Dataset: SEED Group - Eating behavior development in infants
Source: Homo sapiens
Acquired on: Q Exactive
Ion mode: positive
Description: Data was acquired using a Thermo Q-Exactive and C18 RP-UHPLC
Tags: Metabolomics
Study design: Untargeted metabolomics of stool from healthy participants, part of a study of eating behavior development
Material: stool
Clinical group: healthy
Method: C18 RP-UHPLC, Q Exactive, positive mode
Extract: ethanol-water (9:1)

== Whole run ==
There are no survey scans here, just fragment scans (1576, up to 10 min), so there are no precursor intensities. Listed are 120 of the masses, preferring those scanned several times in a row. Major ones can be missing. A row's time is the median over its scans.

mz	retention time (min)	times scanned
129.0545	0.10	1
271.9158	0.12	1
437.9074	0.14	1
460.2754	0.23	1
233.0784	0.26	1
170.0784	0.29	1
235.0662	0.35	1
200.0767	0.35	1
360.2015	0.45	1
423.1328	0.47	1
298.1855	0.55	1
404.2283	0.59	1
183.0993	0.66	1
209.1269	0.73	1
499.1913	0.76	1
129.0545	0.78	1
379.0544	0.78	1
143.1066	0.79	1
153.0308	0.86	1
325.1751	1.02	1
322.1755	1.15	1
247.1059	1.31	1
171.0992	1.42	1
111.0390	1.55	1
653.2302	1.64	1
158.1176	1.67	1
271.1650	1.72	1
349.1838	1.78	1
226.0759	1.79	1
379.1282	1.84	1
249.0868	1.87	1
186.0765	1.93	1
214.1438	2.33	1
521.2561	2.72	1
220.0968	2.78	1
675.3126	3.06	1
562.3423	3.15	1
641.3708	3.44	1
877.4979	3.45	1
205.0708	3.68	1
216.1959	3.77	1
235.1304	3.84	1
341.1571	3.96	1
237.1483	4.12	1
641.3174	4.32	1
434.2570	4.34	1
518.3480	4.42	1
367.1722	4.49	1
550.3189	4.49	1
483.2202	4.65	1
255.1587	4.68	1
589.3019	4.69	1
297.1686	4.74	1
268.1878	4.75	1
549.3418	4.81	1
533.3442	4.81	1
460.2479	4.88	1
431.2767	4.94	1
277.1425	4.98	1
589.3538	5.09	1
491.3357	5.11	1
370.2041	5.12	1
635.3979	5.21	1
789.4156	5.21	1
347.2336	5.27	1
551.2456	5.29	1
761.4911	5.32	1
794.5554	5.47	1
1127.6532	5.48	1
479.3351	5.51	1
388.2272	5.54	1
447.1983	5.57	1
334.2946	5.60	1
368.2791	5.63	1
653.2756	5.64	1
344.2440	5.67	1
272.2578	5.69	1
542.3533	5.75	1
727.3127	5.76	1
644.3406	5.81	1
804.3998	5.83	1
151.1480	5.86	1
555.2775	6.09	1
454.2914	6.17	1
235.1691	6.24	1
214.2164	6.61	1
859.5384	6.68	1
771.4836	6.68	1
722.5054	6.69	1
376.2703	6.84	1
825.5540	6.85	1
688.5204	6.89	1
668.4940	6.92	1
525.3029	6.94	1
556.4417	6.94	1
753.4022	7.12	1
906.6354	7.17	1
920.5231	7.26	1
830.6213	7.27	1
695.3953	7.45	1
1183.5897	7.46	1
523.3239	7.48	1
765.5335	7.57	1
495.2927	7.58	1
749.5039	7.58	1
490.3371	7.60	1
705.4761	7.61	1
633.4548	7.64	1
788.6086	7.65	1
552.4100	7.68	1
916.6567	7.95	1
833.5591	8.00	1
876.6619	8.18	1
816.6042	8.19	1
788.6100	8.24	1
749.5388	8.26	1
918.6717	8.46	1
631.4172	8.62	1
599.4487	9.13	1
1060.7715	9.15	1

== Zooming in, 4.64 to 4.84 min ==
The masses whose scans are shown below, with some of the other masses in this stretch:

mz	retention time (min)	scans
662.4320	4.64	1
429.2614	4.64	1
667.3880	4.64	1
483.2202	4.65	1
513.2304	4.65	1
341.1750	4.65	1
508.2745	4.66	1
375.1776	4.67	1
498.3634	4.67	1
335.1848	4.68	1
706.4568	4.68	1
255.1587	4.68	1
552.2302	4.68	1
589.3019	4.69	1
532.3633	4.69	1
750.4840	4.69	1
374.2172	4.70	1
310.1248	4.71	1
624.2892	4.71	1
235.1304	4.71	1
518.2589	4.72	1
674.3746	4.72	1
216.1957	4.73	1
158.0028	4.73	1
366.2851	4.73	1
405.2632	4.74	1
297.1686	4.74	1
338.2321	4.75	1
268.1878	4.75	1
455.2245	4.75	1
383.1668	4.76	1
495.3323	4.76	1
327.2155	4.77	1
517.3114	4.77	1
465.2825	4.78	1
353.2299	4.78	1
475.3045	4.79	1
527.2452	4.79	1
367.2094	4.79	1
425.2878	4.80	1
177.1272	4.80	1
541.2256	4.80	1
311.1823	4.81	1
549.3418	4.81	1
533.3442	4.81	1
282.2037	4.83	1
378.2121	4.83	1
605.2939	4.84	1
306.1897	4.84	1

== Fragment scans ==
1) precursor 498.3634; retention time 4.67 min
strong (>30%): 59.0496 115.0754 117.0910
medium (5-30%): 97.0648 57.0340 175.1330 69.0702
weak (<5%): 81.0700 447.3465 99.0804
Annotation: C24H52NO9+; most likely C24H48O9 as [M+NH4]+. No structure assigned. Likely class: Organooxygen compounds.
Assigned peaks: 57.0340 C3H5O+; 59.0496 C3H7O+; 69.0702 C5H9+; 81.0700 C6H9+; 97.0648 C6H9O+; 99.0804 C6H11O+; 115.0754 C6H11O2+; 117.0910 C6H13O2+; 175.1330 C9H19O3+

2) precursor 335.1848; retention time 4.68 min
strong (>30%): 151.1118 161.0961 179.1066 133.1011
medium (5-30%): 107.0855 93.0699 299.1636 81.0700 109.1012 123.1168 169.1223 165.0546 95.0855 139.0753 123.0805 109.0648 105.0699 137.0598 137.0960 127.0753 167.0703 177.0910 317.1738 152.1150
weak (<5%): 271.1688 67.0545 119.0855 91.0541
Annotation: Ion formula C19H27O5+; adduct and structure open.
Assigned peaks: 67.0545 C5H7+; 81.0700 C6H9+; 91.0541 C7H7+; 93.0699 C7H9+; 95.0855 C7H11+; 105.0699 C8H9+; 107.0855 C8H11+; 109.0648 C7H9O+; 109.1012 C8H13+; 119.0855 C9H11+; 123.0805 C8H11O+; 123.1168 C9H15+; 127.0753 C7H11O2+; 137.0598 C8H9O2+; 137.0960 C9H13O+; 139.0753 C8H11O2+; 151.1118 C10H15O+; 161.0961 C11H13O+; 165.0546 C9H9O3+; 167.0703 C9H11O3+; 169.1223 C10H17O2+; 177.0910 C11H13O2+; 179.1066 C11H15O2+; 271.1688 C18H23O2+ (CH2O2 + H2O lost); 299.1636 C19H23O3+ (2 H2O lost); 317.1738 C19H25O4+ (H2O lost)

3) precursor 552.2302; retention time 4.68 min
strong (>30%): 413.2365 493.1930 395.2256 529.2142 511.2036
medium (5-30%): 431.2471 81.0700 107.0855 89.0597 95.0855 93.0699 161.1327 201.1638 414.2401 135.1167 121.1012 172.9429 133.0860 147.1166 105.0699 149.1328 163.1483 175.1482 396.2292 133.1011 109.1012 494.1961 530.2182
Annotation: Low-mass fragments fit 163.1483 C12H19+, 161.1327 C12H17+, 149.1328 C11H17+, 147.1166 C11H15+, 135.1167 C10H15+, 121.1012 C9H13+, 109.1012 C8H13+, 107.0855 C8H11+, 105.0699 C8H9+, 95.0855 C7H11+, 93.0699 C7H9+, 89.0597 C4H9O2+, 81.0700 C6H9+.

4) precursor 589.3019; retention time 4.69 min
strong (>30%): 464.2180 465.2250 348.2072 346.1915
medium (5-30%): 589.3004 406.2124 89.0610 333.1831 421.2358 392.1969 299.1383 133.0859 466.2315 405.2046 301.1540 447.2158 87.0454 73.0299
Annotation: C33H41N4O6+; most likely C33H40N4O6 as [M+H]+. No structure assigned. Likely class: Tetrapyrroles and derivatives.
Possible structures for C33H40N4O6 [M+H]+ (probability): CC=C1C(=CC2=NC(=Cc3[nH]c(CC4NC(=O)C(CC)=C4C)c(C)c3CCC(=O)O)C(CCC(=O)O)=C2C)NC(=O)C1C (in silico), p=0.10; something else, p=0.90
Assigned peaks: 299.1383 C17H19N2O3+; 301.1540 C17H21N2O3+; 346.1915 C22H24N3O+; 348.2072 C22H26N3O+; 392.1969 C23H26N3O3+; 406.2124 C24H28N3O3+; 447.2158 C28H31O5+; 464.2180 C26H30N3O5+; 466.2315 C26H32N3O5+; 589.3004 precursor

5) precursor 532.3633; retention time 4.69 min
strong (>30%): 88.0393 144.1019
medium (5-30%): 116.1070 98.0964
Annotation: Candidate ion formulas, none certain: C31H50NO6+ 0.89. Under C31H50NO6+: fragments: 144.1019 C7H14NO2+, 116.1070 C6H14NO+, 98.0964 C6H12N+, 88.0393 C3H6NO2+.

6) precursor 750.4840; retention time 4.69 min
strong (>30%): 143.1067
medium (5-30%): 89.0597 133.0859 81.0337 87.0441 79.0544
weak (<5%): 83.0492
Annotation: C34H72NO16+; most likely C34H68O16 as [M+NH4]+. No structure assigned.
Possible structures for C34H68O16 [M+NH4]+ (probability): CCCCCC(=O)OCCOCCOCCOCCOCCOCCOCCOCCOCCOCCOCCOCCOCCOCCO (in silico), p=0.20; something else, p=0.80
Assigned peaks: 79.0544 C6H7+; 81.0337 C5H5O+; 83.0492 C5H7O+; 87.0441 C4H7O2+; 89.0597 C4H9O2+; 143.1067 C8H15O2+

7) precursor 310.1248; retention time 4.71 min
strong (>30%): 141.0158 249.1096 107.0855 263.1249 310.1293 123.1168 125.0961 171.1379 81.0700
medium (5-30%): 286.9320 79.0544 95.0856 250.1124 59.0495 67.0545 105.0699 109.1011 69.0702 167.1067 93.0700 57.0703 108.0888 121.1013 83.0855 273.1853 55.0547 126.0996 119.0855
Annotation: Low-mass fragments fit 125.0961 C8H13O+, 123.1168 C9H15+, 121.1013 C9H13+, 119.0855 C9H11+, 109.1011 C8H13+, 107.0855 C8H11+, 105.0699 C8H9+, 95.0856 C7H11+, 93.0700 C7H9+, 83.0855 C6H11+, 81.0700 C6H9+, 79.0544 C6H7+, 69.0702 C5H9+, 67.0545 C5H7+, 59.0495 C3H7O+, 57.0703 C4H9+, 55.0547 C4H7+.

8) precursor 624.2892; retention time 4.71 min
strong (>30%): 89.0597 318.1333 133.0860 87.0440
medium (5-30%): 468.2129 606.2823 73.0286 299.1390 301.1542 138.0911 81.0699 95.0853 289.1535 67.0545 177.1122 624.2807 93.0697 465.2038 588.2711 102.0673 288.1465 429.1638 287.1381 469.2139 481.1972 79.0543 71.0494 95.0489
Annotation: Low-mass fragments fit 95.0853 C7H11+, 93.0697 C7H9+, 89.0597 C4H9O2+, 87.0440 C4H7O2+, 81.0699 C6H9+, 79.0543 C6H7+, 73.0286 C3H5O2+, 71.0494 C4H7O+, 67.0545 C5H7+.

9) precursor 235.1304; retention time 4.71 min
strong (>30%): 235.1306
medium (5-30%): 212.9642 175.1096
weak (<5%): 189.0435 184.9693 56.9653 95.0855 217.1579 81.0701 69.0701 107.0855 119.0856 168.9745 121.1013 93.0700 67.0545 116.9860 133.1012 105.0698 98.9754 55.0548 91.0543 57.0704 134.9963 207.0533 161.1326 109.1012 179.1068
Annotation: Tentative composition C12H20NaO3+.

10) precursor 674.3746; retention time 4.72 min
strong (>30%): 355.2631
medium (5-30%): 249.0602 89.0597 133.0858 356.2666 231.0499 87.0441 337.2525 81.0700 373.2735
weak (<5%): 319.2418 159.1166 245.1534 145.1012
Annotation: Tentative composition C33H56NO13+.
Assigned peaks: 81.0700 C6H9+; 87.0441 C4H7O2+; 89.0597 C4H9O2+; 145.1012 C11H13+; 159.1166 C12H15+; 231.0499 C9H11O7+; 245.1534 C16H21O2+; 249.0602 C9H13O8+; 319.2418 C24H31+; 337.2525 C24H33O+; 355.2631 C24H35O2+; 373.2735 C24H37O3+

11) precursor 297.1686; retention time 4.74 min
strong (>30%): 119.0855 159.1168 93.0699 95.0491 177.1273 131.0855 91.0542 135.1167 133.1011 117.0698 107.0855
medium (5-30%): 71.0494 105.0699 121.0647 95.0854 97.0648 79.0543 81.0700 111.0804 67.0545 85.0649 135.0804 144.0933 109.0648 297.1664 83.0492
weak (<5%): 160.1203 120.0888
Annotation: Formula only (level 4): ion C16H25O5+; adduct uncertain.
Assigned peaks: 67.0545 C5H7+; 71.0494 C4H7O+; 79.0543 C6H7+; 81.0700 C6H9+; 83.0492 C5H7O+; 85.0649 C5H9O+; 91.0542 C7H7+; 93.0699 C7H9+; 95.0491 C6H7O+; 95.0854 C7H11+; 97.0648 C6H9O+; 105.0699 C8H9+; 107.0855 C8H11+; 109.0648 C7H9O+; 111.0804 C7H11O+; 117.0698 C9H9+; 119.0855 C9H11+; 121.0647 C8H9O+; 131.0855 C10H11+; 135.0804 C9H11O+; 135.1167 C10H15+; 159.1168 C12H15+; 177.1273 C12H17O+; 297.1664 precursor

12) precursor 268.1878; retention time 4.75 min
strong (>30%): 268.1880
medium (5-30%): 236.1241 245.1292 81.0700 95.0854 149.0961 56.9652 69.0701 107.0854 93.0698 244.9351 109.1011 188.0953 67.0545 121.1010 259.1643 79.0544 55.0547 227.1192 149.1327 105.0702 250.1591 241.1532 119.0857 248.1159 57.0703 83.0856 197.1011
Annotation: C13H27NNaO3+; most likely C13H27NO3 as [M+Na]+. No structure assigned. Another ion of the same compound would help confirm this.
Assigned peaks: 55.0547 C4H7+; 57.0703 C4H9+; 67.0545 C5H7+; 69.0701 C5H9+; 79.0544 C6H7+; 81.0700 C6H9+; 83.0856 C6H11+; 93.0698 C7H9+; 95.0854 C7H11+; 105.0702 C8H9+; 107.0854 C8H11+; 109.1011 C8H13+; 119.0857 C9H11+; 121.1010 C9H13+; 149.0961 C10H13O+; 149.1327 C11H17+; 268.1880 precursor

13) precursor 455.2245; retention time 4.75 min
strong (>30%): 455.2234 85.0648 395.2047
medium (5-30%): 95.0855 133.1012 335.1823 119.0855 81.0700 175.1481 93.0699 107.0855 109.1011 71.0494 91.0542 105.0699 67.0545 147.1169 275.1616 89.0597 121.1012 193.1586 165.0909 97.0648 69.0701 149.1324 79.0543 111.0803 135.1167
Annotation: C21H36NaO9+; most likely C21H36O9 as [M+Na]+. No structure assigned.
Assigned peaks: 67.0545 C5H7+; 69.0701 C5H9+; 71.0494 C4H7O+; 79.0543 C6H7+; 81.0700 C6H9+; 85.0648 C5H9O+; 89.0597 C4H9O2+; 91.0542 C7H7+; 93.0699 C7H9+; 95.0855 C7H11+; 97.0648 C6H9O+; 105.0699 C8H9+; 107.0855 C8H11+; 109.1011 C8H13+; 111.0803 C7H11O+; 119.0855 C9H11+; 121.1012 C9H13+; 135.1167 C10H15+; 147.1169 C11H15+; 149.1324 C11H17+; 165.0909 C10H13O2+; 175.1481 C13H19+; 193.1586 C13H21O+; 275.1616 C15H24NaO3+; 335.1823 C17H28NaO5+; 395.2047 C19H32NaO7+ (C2H4O2 lost); 455.2234 precursor

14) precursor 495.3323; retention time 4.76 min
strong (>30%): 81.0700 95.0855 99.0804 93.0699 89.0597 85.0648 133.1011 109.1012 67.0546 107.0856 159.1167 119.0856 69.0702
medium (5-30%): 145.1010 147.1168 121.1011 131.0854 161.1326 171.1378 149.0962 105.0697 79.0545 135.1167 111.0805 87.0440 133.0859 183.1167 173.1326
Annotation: Ion formula C28H47O7+; adduct and structure open.
Possible structures for C28H46O7 [M+H]+ (probability): Pladienolide A, CCC(O)C(C)C1OC1CC(C)C=CC=C(C)C1OC(=O)CC(O)CCC(C)(O)C(O)C=CC1C, p=0.10; CCC(O)C(C)C1OC1CC(C)C=CC=CC1OC(=O)C(C)C(O)CCC(C)(O)C(O)C=CC1C, p=0.07; CCC(O)C(C)C1OC1CC(C)(O)C=CC=C(C)C1OC(=O)CC(O)CCC(C)(O)CC=CC1C, p=0.04; CCC(O)C(C)C1OC1CC(C)C=CC=C(C)C1OC(=O)CC(O)CCC(C)(O)CCC(=O)C1C, p=0.03; something else, p=0.76
Assigned peaks: 67.0546 C5H7+; 69.0702 C5H9+; 79.0545 C6H7+; 81.0700 C6H9+; 85.0648 C5H9O+; 87.0440 C4H7O2+; 93.0699 C7H9+; 95.0855 C7H11+; 99.0804 C6H11O+; 105.0697 C8H9+; 107.0856 C8H11+; 109.1012 C8H13+; 111.0805 C7H11O+; 119.0856 C9H11+; 121.1011 C9H13+; 131.0854 C10H11+; 135.1167 C10H15+; 145.1010 C11H13+; 147.1168 C11H15+; 149.0962 C10H13O+; 159.1167 C12H15+; 161.1326 C12H17+; 171.1378 C10H19O2+; 173.1326 C13H17+; 183.1167 C14H15+

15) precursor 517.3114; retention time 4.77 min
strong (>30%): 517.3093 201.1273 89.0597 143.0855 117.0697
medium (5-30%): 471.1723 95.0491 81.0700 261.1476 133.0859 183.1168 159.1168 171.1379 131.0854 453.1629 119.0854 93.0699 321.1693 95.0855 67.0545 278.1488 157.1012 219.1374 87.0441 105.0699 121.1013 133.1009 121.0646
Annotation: Candidate ion formulas, none certain: C25H45N2O9+ 0.66; C28H46NaO7+ 0.13. The first would be C25H44N2O9 as [M+H]+. Under C25H45N2O9+: fragments: 261.1476 C16H21O3+, 219.1374 C14H19O2+, 201.1273 C14H17O+, 183.1168 C14H15+, 171.1379 C10H19O2+, 159.1168 C12H15+, 157.1012 C12H13+, 143.0855 C11H11+, 131.0854 C10H11+, 121.1013 C9H13+, 121.0646 C8H9O+, 119.0854 C9H11+, 117.0697 C9H9+, 105.0699 C8H9+, 95.0855 C7H11+, 95.0491 C6H7O+, 93.0699 C7H9+, 89.0597 C4H9O2+, 87.0441 C4H7O2+, 81.0700 C6H9+, 67.0545 C5H7+.

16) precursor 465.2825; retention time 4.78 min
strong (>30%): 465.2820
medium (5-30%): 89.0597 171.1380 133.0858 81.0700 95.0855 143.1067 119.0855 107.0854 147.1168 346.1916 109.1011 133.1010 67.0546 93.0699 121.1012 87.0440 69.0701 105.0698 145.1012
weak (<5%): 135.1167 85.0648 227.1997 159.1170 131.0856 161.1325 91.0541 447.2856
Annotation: Tentative composition C24H42NaO7+. Another ion of the same compound would help confirm this.
Assigned peaks: 67.0546 C5H7+; 69.0701 C5H9+; 81.0700 C6H9+; 85.0648 C5H9O+; 87.0440 C4H7O2+; 91.0541 C7H7+; 93.0699 C7H9+; 95.0855 C7H11+; 105.0698 C8H9+; 107.0854 C8H11+; 109.1011 C8H13+; 119.0855 C9H11+; 121.1012 C9H13+; 131.0856 C10H11+; 135.1167 C10H15+; 143.1067 C8H15O2+; 145.1012 C11H13+; 147.1168 C11H15+; 159.1170 C12H15+; 161.1325 C12H17+; 171.1380 C10H19O2+; 227.1997 C14H27O2+; 465.2820 precursor

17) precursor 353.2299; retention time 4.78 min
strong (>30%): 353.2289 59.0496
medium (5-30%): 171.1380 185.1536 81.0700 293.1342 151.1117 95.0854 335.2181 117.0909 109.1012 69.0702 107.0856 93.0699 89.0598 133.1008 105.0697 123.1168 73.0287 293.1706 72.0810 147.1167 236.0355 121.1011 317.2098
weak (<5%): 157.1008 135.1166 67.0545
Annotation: C18H34NaO5+; most likely C18H34O5 as [M+Na]+. No structure assigned.
Assigned peaks: 59.0496 C3H7O+; 67.0545 C5H7+; 69.0702 C5H9+; 73.0287 C3H5O2+; 81.0700 C6H9+; 93.0699 C7H9+; 95.0854 C7H11+; 105.0697 C8H9+; 107.0856 C8H11+; 109.1012 C8H13+; 117.0909 C6H13O2+; 121.1011 C9H13+; 123.1168 C9H15+; 135.1166 C10H15+; 147.1167 C11H15+; 151.1117 C10H15O+; 157.1008 C12H13+; 171.1380 C10H19O2+; 185.1536 C11H21O2+; 335.2181 C18H32NaO4+ (H2O lost); 353.2289 precursor

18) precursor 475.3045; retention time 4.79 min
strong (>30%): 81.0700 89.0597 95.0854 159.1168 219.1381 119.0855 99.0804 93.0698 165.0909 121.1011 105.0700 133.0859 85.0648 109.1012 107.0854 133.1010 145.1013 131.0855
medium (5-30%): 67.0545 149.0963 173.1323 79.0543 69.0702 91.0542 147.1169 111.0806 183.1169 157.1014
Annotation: Tentative composition C28H43O6+.
Possible structures for C28H42O6 [M+H]+ (probability): Ambruticin, CCC1OC(C(C)=CC(C)C=CC2C(C)C2C=CC2OC(CC(=O)O)CC(O)C2O)CC=C1C, p=0.25; something else, p=0.75
Assigned peaks: 67.0545 C5H7+; 69.0702 C5H9+; 79.0543 C6H7+; 81.0700 C6H9+; 85.0648 C5H9O+; 91.0542 C7H7+; 93.0698 C7H9+; 95.0854 C7H11+; 99.0804 C6H11O+; 105.0700 C8H9+; 107.0854 C8H11+; 109.1012 C8H13+; 111.0806 C7H11O+; 119.0855 C9H11+; 121.1011 C9H13+; 131.0855 C10H11+; 145.1013 C11H13+; 147.1169 C11H15+; 149.0963 C10H13O+; 157.1014 C12H13+; 159.1168 C12H15+; 165.0909 C10H13O2+; 173.1323 C13H17+; 183.1169 C14H15+; 219.1381 C14H19O2+

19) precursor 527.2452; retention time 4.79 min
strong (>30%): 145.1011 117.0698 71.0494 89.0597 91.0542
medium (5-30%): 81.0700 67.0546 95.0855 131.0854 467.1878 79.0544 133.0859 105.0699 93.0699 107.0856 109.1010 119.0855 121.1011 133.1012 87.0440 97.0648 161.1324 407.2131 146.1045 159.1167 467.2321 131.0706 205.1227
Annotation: Candidate ion formulas, none certain: C24H40NaO11+ 0.30. Low-mass fragments fit 161.1324 C12H17+, 159.1167 C12H15+, 145.1011 C11H13+, 131.0854 C10H11+, 131.0706 C6H11O3+, 121.1011 C9H13+, 119.0855 C9H11+, 117.0698 C9H9+, 109.1010 C8H13+, 107.0856 C8H11+, 105.0699 C8H9+, 97.0648 C6H9O+, 95.0855 C7H11+, 93.0699 C7H9+, 91.0542 C7H7+, 89.0597 C4H9O2+, 87.0440 C4H7O2+, 81.0700 C6H9+, 79.0544 C6H7+, 71.0494 C4H7O+, 67.0546 C5H7+.

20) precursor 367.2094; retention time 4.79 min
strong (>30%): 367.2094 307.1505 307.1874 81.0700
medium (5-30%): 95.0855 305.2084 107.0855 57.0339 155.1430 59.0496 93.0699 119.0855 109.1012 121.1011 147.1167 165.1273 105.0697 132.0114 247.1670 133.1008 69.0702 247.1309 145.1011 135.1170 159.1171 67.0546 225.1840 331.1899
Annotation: C18H32NaO6+; most likely C18H32O6 as [M+Na]+. No structure assigned.
Assigned peaks: 57.0339 C3H5O+; 59.0496 C3H7O+; 67.0546 C5H7+; 69.0702 C5H9+; 81.0700 C6H9+; 93.0699 C7H9+; 95.0855 C7H11+; 105.0697 C8H9+; 107.0855 C8H11+; 109.1012 C8H13+; 119.0855 C9H11+; 121.1011 C9H13+; 135.1170 C10H15+; 145.1011 C11H13+; 147.1167 C11H15+; 155.1430 C10H19O+; 159.1171 C12H15+; 165.1273 C11H17O+; 225.1840 C14H25O2+; 247.1309 C13H20NaO3+; 247.1670 C14H24NaO2+; 305.2084 C17H30NaO3+ (CH2O3 lost); 307.1505 C15H24NaO5+ (C3H8O lost); 307.1874 C16H28NaO4+ (C2H4O2 lost); 367.2094 precursor

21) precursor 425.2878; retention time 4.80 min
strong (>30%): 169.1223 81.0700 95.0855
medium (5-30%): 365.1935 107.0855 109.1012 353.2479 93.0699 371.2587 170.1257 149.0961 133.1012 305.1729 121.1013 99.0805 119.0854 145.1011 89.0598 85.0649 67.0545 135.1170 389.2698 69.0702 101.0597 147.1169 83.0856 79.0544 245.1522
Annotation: Tentative composition C24H41O6+.
Assigned peaks: 67.0545 C5H7+; 69.0702 C5H9+; 79.0544 C6H7+; 81.0700 C6H9+; 83.0856 C6H11+; 85.0649 C5H9O+; 93.0699 C7H9+; 95.0855 C7H11+; 99.0805 C6H11O+; 101.0597 C5H9O2+; 107.0855 C8H11+; 109.1012 C8H13+; 119.0854 C9H11+; 121.1013 C9H13+; 135.1170 C10H15+; 145.1011 C11H13+; 147.1169 C11H15+; 149.0961 C10H13O+; 169.1223 C10H17O2+; 353.2479 C24H33O2+; 371.2587 C24H35O3+ (3 H2O lost); 389.2698 C24H37O4+ (2 H2O lost)

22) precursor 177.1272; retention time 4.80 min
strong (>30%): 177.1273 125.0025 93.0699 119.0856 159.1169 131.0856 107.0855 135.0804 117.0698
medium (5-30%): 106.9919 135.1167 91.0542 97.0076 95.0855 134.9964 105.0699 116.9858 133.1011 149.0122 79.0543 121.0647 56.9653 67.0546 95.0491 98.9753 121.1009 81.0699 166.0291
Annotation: Ion formula C12H17O+; adduct and structure open.
Assigned peaks: 67.0546 C5H7+; 79.0543 C6H7+ (C6H10O lost); 81.0699 C6H9+ (C6H8O lost); 91.0542 C7H7+ (C5H10O lost); 93.0699 C7H9+ (C5H8O lost); 95.0491 C6H7O+ (C6H10 lost); 95.0855 C7H11+ (C5H6O lost); 105.0699 C8H9+ (C4H8O lost); 107.0855 C8H11+ (C4H6O lost); 117.0698 C9H9+ (C3H8O lost); 119.0856 C9H11+ (C3H6O lost); 121.0647 C8H9O+ (C4H8 lost); 121.1009 C9H13+ (C3H4O lost); 131.0856 C10H11+ (C2H6O lost); 135.0804 C9H11O+ (C3H6 lost); 135.1167 C10H15+ (C2H2O lost); 159.1169 C12H15+ (H2O lost); 177.1273 precursor

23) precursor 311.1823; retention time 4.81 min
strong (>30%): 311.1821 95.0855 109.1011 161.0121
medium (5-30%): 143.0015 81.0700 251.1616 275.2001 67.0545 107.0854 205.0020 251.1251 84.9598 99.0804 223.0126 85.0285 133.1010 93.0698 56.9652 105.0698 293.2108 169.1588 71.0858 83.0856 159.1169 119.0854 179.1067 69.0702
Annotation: C15H28NaO5+; most likely C15H28O5 as [M+Na]+. No structure assigned. This scan alone may not settle the call.
Assigned peaks: 67.0545 C5H7+; 69.0702 C5H9+; 71.0858 C5H11+; 81.0700 C6H9+; 83.0856 C6H11+; 85.0285 C4H5O2+; 93.0698 C7H9+; 95.0855 C7H11+; 99.0804 C6H11O+; 105.0698 C8H9+; 107.0854 C8H11+; 109.1011 C8H13+; 119.0854 C9H11+; 159.1169 C12H15+; 169.1588 C11H21O+; 251.1251 C12H20NaO4+ (C3H8O lost); 251.1616 C13H24NaO3+ (C2H4O2 lost); 311.1821 precursor

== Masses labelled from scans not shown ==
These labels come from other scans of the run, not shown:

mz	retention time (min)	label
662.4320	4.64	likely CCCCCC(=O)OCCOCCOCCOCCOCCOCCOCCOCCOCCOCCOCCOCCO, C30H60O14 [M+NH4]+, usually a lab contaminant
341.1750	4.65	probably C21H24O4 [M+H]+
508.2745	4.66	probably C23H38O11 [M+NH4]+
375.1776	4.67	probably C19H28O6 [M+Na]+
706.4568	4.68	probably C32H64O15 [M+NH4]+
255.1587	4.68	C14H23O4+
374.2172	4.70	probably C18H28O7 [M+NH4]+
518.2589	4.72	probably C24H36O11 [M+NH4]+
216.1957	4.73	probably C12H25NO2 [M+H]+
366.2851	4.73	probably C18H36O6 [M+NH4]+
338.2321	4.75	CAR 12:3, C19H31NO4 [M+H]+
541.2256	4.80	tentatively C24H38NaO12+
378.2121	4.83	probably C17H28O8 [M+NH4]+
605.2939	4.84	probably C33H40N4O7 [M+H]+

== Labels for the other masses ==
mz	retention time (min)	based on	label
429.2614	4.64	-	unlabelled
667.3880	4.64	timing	probably [M+Na]+ of the molecule that gives 662.4320 (C30H60O14), usually a lab contaminant
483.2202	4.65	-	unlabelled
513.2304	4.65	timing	probably [M+Na]+ of the molecule that gives 508.2745 (C23H38O11)
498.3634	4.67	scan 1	probably C24H48O9 [M+NH4]+
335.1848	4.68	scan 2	C19H27O5+
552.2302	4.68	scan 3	unlabelled
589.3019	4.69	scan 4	probably C33H40N4O6 [M+H]+
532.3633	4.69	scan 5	unlabelled
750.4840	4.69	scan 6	probably C34H68O16 [M+NH4]+
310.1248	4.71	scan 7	unlabelled
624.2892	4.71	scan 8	unlabelled
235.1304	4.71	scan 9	tentatively C12H20NaO3+
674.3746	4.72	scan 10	tentatively C33H56NO13+
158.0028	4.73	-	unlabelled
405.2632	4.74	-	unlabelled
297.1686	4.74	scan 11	C16H25O5+
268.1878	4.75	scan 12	probably C13H27NO3 [M+Na]+
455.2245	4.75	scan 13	probably C21H36O9 [M+Na]+
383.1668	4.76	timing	probably [M+Na]+ of the molecule that gives 378.2121 (C17H28O8)
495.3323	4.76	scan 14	C28H47O7+
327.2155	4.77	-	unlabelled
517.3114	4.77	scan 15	unlabelled
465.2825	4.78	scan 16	tentatively C24H42NaO7+
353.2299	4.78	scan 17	probably C18H34O5 [M+Na]+
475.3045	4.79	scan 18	tentatively C28H43O6+
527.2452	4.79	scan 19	unlabelled
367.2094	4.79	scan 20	probably C18H32O6 [M+Na]+
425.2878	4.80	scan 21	tentatively C24H41O6+
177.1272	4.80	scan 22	C12H17O+
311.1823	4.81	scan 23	probably C15H28O5 [M+Na]+
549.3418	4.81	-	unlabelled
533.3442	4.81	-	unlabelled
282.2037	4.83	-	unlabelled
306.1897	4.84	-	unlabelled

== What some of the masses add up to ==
- At 4.64 min, 2 masses probably come from one molecule, likely CCCCCC(=O)OCCOCCOCCOCCOCCOCCOCCOCCOCCOCCOCCOCCO (C30H60O14), usually a lab contaminant: 662.4320 [M+NH4]+ and 667.3880 [M+Na]+.
- At 4.66 min, 2 masses probably come from one molecule, C23H38O11: 508.2745 [M+NH4]+ and 513.2304 [M+Na]+.
- At 4.83 min, 2 masses probably come from one molecule, C17H28O8: 378.2121 [M+NH4]+ and 383.1668 [M+Na]+.